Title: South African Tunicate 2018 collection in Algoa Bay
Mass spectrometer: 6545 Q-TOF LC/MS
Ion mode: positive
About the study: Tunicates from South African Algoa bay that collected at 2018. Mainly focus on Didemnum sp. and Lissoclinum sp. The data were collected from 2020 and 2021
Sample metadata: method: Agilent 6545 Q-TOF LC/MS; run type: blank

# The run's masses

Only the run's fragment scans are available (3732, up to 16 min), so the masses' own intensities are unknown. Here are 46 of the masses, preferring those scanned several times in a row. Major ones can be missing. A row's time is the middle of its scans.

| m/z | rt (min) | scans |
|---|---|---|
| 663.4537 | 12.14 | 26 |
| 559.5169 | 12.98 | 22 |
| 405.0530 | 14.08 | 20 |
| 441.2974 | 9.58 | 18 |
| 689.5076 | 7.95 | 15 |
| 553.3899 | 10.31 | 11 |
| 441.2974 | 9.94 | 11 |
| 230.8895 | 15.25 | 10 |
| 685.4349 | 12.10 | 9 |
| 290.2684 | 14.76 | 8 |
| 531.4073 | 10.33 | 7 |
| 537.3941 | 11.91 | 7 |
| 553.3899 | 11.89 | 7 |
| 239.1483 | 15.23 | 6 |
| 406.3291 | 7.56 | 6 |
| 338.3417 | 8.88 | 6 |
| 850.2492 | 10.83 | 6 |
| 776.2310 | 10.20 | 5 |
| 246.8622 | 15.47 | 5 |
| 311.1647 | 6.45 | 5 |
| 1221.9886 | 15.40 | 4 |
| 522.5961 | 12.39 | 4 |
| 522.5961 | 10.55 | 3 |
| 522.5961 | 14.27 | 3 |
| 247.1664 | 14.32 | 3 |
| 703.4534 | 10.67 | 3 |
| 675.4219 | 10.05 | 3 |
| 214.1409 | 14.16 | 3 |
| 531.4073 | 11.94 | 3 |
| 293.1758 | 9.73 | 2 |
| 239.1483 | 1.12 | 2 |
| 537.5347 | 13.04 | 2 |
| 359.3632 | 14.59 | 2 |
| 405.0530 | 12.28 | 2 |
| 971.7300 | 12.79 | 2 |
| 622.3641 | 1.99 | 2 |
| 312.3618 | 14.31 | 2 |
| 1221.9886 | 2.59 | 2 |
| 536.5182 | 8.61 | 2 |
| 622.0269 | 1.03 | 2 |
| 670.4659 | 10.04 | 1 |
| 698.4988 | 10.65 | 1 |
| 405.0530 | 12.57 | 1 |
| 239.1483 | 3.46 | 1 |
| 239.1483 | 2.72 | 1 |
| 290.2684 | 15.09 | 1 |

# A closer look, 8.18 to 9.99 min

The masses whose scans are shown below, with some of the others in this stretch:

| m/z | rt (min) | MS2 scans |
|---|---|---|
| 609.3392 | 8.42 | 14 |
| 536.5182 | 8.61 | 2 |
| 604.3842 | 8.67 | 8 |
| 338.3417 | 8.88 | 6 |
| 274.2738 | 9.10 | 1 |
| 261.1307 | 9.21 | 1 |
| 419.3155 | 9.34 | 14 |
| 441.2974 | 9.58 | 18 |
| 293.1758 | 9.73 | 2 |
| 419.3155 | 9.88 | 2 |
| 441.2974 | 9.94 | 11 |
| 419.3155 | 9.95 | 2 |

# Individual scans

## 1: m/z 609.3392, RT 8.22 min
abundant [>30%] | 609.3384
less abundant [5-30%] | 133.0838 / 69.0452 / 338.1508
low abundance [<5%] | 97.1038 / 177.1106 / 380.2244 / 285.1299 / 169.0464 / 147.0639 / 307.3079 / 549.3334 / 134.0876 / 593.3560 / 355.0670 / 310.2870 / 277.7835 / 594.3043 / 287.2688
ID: Best ion formula, uncertain: C34H50NaO8+. This scan alone may not settle the call.

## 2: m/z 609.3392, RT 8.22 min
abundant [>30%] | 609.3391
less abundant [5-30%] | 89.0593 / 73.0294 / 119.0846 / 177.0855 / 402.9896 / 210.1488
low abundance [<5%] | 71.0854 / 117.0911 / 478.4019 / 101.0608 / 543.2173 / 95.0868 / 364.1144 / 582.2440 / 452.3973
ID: Best ion formula, uncertain: C34H50NaO8+.

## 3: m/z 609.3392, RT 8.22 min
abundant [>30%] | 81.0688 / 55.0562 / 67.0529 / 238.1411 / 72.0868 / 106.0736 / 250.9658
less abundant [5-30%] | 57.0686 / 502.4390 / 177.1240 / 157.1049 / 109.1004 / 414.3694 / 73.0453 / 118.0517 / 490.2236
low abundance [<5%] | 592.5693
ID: Ion formula C34H50NaO8+; adduct and structure open. This ion alone may not settle the call.

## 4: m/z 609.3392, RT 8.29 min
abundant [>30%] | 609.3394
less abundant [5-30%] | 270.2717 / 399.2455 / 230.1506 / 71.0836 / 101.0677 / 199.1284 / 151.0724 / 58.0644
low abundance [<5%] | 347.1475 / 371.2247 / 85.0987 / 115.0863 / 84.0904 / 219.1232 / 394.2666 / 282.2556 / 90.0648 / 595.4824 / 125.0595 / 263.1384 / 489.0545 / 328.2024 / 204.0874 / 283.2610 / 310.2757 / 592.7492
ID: Best ion formula, uncertain: C34H50NaO8+. This scan alone may not settle the call.

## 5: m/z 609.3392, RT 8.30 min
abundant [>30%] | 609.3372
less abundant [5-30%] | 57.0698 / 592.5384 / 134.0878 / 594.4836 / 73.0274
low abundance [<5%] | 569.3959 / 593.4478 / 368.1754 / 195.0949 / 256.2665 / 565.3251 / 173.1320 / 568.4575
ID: Best ion formula, uncertain: C34H50NaO8+. This scan alone may not settle the call.

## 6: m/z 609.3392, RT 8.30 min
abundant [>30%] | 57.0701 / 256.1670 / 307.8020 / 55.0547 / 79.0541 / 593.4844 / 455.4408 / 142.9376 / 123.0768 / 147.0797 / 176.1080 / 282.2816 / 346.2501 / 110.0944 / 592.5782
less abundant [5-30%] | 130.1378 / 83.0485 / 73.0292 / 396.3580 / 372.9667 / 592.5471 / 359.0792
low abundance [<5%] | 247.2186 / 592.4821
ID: Best ion formula, uncertain: C34H50NaO8+. This scan alone may not settle the call.

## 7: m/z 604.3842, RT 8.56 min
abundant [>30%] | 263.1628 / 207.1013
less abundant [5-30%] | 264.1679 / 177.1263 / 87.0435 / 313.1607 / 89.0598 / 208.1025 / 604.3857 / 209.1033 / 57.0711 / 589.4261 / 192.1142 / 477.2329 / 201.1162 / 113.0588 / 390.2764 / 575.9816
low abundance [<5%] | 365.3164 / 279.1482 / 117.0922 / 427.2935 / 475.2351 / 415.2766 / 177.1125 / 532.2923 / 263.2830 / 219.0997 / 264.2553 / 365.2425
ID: Likely Cc1cc(CCC(=O)OCCOCCOCCOC(=O)CCc2cc(C)c(O)c(C(C)(C)C)c2)cc(C(C)(C)C)c1O (C34H50O8, [M+NH4]+). Class: Benzene and substituted derivatives.
Candidates for C34H50O8 [M+NH4]+, with the chance of each:
  Cc1cc(CCC(=O)OCCOCCOCCOC(=O)CCc2cc(C)c(O)c(C(C)(C)C)c2)cc(C(C)(C)C)c1O, p=0.70
  Cc1cc(O)c(C(C)(C)C)cc1CCC(=O)OCCOCCOCCOC(=O)CCc1cc(C(C)(C)C)c(O)cc1C, p=0.05
  not listed, p=0.25
Assigned peaks:
  m/z 604.3857 C34H54NO8+ precursor
  m/z 263.1628 C16H23O3+
  m/z 207.1013 C12H15O3+
  m/z 177.1263 C12H17O+
  m/z 113.0588 C6H9O2+
  m/z 87.0435 C4H7O2+

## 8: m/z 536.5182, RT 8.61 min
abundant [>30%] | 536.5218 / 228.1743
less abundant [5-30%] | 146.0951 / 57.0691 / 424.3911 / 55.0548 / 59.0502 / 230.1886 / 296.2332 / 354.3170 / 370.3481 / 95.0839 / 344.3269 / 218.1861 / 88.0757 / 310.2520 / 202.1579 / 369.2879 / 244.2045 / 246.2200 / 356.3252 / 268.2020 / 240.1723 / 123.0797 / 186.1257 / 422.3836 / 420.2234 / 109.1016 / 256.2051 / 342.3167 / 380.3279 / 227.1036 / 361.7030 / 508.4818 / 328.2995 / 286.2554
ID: Fragments with one fitting formula: 109.1016 C8H13+, 88.0757 C4H10NO+, 57.0691 C4H9+, 55.0548 C4H7+. Formula: undetermined. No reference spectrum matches.

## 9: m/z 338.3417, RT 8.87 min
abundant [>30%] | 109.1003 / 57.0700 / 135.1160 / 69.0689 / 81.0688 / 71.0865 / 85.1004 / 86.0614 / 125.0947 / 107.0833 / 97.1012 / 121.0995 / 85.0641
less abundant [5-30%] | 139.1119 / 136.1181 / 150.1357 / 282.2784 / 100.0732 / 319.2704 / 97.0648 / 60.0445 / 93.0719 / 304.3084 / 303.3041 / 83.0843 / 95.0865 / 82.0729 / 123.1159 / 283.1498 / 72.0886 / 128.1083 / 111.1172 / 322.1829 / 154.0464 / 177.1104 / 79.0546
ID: Ion formula C22H44NO+; adduct and structure open.
Assigned peaks:
  m/z 303.3041 C22H39+ (H2O + NH3 lost)
  m/z 282.2784 C18H36NO+ (C4H8 lost)
  m/z 139.1119 C9H15O+
  m/z 135.1160 C10H15+
  m/z 123.1159 C9H15+
  m/z 111.1172 C8H15+
  m/z 109.1003 C8H13+
  m/z 97.1012 C7H13+
  m/z 97.0648 C6H9O+
  m/z 85.1004 C6H13+
  m/z 85.0641 C5H9O+
  m/z 79.0546 C6H7+
  m/z 71.0865 C5H11+
  m/z 69.0689 C5H9+
  m/z 60.0445 C2H6NO+
  m/z 57.0700 C4H9+

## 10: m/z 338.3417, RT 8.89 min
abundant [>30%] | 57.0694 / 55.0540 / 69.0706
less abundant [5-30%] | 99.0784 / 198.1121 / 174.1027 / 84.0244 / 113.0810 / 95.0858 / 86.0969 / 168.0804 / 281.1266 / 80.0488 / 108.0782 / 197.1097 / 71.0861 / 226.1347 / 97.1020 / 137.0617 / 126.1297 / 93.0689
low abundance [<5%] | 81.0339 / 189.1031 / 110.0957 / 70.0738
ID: Ion formula C22H44NO+; adduct and structure open.
Assigned peaks:
  m/z 97.1020 C7H13+
  m/z 95.0858 C7H11+
  m/z 93.0689 C7H9+
  m/z 86.0969 C5H12N+
  m/z 81.0339 C5H5O+
  m/z 80.0488 C5H6N+
  m/z 71.0861 C5H11+
  m/z 69.0706 C5H9+
  m/z 57.0694 C4H9+
  m/z 55.0540 C4H7+

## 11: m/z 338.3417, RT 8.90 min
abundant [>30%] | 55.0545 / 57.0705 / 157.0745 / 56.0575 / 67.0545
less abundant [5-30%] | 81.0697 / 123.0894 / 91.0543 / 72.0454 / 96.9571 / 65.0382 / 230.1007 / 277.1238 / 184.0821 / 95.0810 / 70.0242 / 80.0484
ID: Ion formula C22H44NO+; adduct and structure open.
Assigned peaks:
  m/z 91.0543 C7H7+
  m/z 81.0697 C6H9+
  m/z 67.0545 C5H7+
  m/z 65.0382 C5H5+
  m/z 57.0705 C4H9+
  m/z 55.0545 C4H7+

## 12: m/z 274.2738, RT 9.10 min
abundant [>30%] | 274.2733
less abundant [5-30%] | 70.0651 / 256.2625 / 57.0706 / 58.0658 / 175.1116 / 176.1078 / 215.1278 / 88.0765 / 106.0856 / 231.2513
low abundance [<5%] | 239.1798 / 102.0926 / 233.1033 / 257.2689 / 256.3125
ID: C16H36NO2+; most likely C16H35NO2 as [M+H]+. No structure assigned.
Candidates, with the chance of each:
  Lauryldiethanolamine, CCCCCCCCCCCCN(CCO)CCO as [M+H]+, p=0.44
  Palmitic acid, CCCCCCCCCCCCCCCC(=O)O as [M+NH4]+, p=0.09
  not listed, p=0.47
Assigned peaks:
  m/z 274.2733 C16H36NO2+ precursor
  m/z 256.2625 C16H34NO+ (H2O lost)
  m/z 106.0856 C4H12NO2+
  m/z 88.0765 C4H10NO+
  m/z 70.0651 C4H8N+
  m/z 58.0658 C3H8N+
  m/z 57.0706 C4H9+

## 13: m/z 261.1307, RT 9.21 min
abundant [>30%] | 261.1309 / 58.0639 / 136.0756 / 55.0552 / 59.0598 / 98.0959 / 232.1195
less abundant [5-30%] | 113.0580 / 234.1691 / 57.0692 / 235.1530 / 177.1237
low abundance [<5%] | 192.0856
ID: Fragments with one fitting formula: 98.0959 C6H12N+, 59.0598 C2H7N2+, 57.0692 C4H9+. Formula: undetermined. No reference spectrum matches.

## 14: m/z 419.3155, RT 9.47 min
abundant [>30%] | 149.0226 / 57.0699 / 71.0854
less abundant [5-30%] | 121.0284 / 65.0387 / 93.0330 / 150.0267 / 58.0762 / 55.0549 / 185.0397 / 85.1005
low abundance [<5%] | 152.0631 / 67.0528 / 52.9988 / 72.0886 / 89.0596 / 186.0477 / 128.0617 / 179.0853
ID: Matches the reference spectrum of Diisononyl phthalate. Formula C26H42O4, ion [M+H]+, structure CC(C)CCCCCCOC(=O)c1ccccc1C(=O)OCCCCCCC(C)C. Regioisomers cannot be ruled out by MS2. Class: Benzenoids > Benzene and substituted derivatives.
Assigned peaks:
  m/z 149.0226 C8H5O3+
  m/z 121.0284 C7H5O2+
  m/z 93.0330 C6H5O+
  m/z 71.0854 C5H11+
  m/z 65.0387 C5H5+
  m/z 57.0699 C4H9+

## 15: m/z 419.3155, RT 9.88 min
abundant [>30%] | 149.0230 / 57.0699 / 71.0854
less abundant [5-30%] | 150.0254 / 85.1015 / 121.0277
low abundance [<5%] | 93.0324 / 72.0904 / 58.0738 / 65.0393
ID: Diisononyl phthalate, C26H42O4, [M+H]+, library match (level 2). SMILES CC(C)CCCCCCOC(=O)c1ccccc1C(=O)OCCCCCCC(C)C Isomers are not excluded. Compound class: Benzenoids / Benzene and substituted derivatives.
Assigned peaks:
  m/z 149.0230 C8H5O3+
  m/z 121.0277 C7H5O2+
  m/z 93.0324 C6H5O+
  m/z 85.1015 C6H13+
  m/z 71.0854 C5H11+
  m/z 57.0699 C4H9+

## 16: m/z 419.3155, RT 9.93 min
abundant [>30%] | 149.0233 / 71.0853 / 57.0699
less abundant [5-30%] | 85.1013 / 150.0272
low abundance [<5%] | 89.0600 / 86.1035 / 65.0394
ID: The ion is best explained as C26H43O4+.
Assigned peaks:
  m/z 149.0233 C8H5O3+
  m/z 85.1013 C6H13+
  m/z 71.0853 C5H11+
  m/z 57.0699 C4H9+

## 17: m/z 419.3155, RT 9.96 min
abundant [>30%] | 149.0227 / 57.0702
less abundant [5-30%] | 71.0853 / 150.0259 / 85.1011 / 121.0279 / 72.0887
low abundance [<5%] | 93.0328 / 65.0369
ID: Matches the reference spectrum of Diisononyl phthalate. Formula C26H42O4, ion [M+H]+, structure CC(C)CCCCCCOC(=O)c1ccccc1C(=O)OCCCCCCC(C)C. Isomers are not excluded. Class: Benzene and substituted derivatives.
Assigned peaks:
  m/z 149.0227 C8H5O3+
  m/z 121.0279 C7H5O2+
  m/z 93.0328 C6H5O+
  m/z 85.1011 C6H13+
  m/z 71.0853 C5H11+
  m/z 57.0702 C4H9+

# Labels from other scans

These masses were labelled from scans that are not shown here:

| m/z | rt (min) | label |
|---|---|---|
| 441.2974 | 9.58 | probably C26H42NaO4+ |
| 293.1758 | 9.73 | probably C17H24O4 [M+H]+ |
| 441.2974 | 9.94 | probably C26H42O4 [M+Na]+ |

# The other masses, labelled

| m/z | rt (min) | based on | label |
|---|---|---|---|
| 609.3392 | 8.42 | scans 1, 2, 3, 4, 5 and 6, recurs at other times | tentatively C34H50NaO8+ (perhaps background, or a peak's tail) |
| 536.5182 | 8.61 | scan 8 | unlabelled |
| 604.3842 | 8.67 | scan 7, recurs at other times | likely Cc1cc(CCC(=O)OCCOCCOCCOC(=O)CCc2cc(C)c(O)c(C(C)(C)C)c2)cc(C(C)(C)C)c1O, C34H50O8 [M+NH4]+, usually a lab contaminant (perhaps background, or a peak's tail) |
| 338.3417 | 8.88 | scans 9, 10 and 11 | C22H44NO+ |
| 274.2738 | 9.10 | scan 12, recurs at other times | probably C16H35NO2 [M+H]+ (perhaps background, or a peak's tail) |
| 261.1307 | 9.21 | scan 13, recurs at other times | unlabelled (perhaps background, or a peak's tail) |
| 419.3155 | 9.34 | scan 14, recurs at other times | putatively Diisononyl phthalate or an isomer, C26H42O4 [M+H]+, usually a lab contaminant (perhaps background, or a peak's tail) |
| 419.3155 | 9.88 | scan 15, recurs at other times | putatively Diisononyl phthalate or an isomer, C26H42O4 [M+H]+, usually a lab contaminant (perhaps background, or a peak's tail) |
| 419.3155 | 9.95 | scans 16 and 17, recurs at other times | putatively Diisononyl phthalate or an isomer, C26H42O4 [M+H]+, usually a lab contaminant (perhaps background, or a peak's tail) |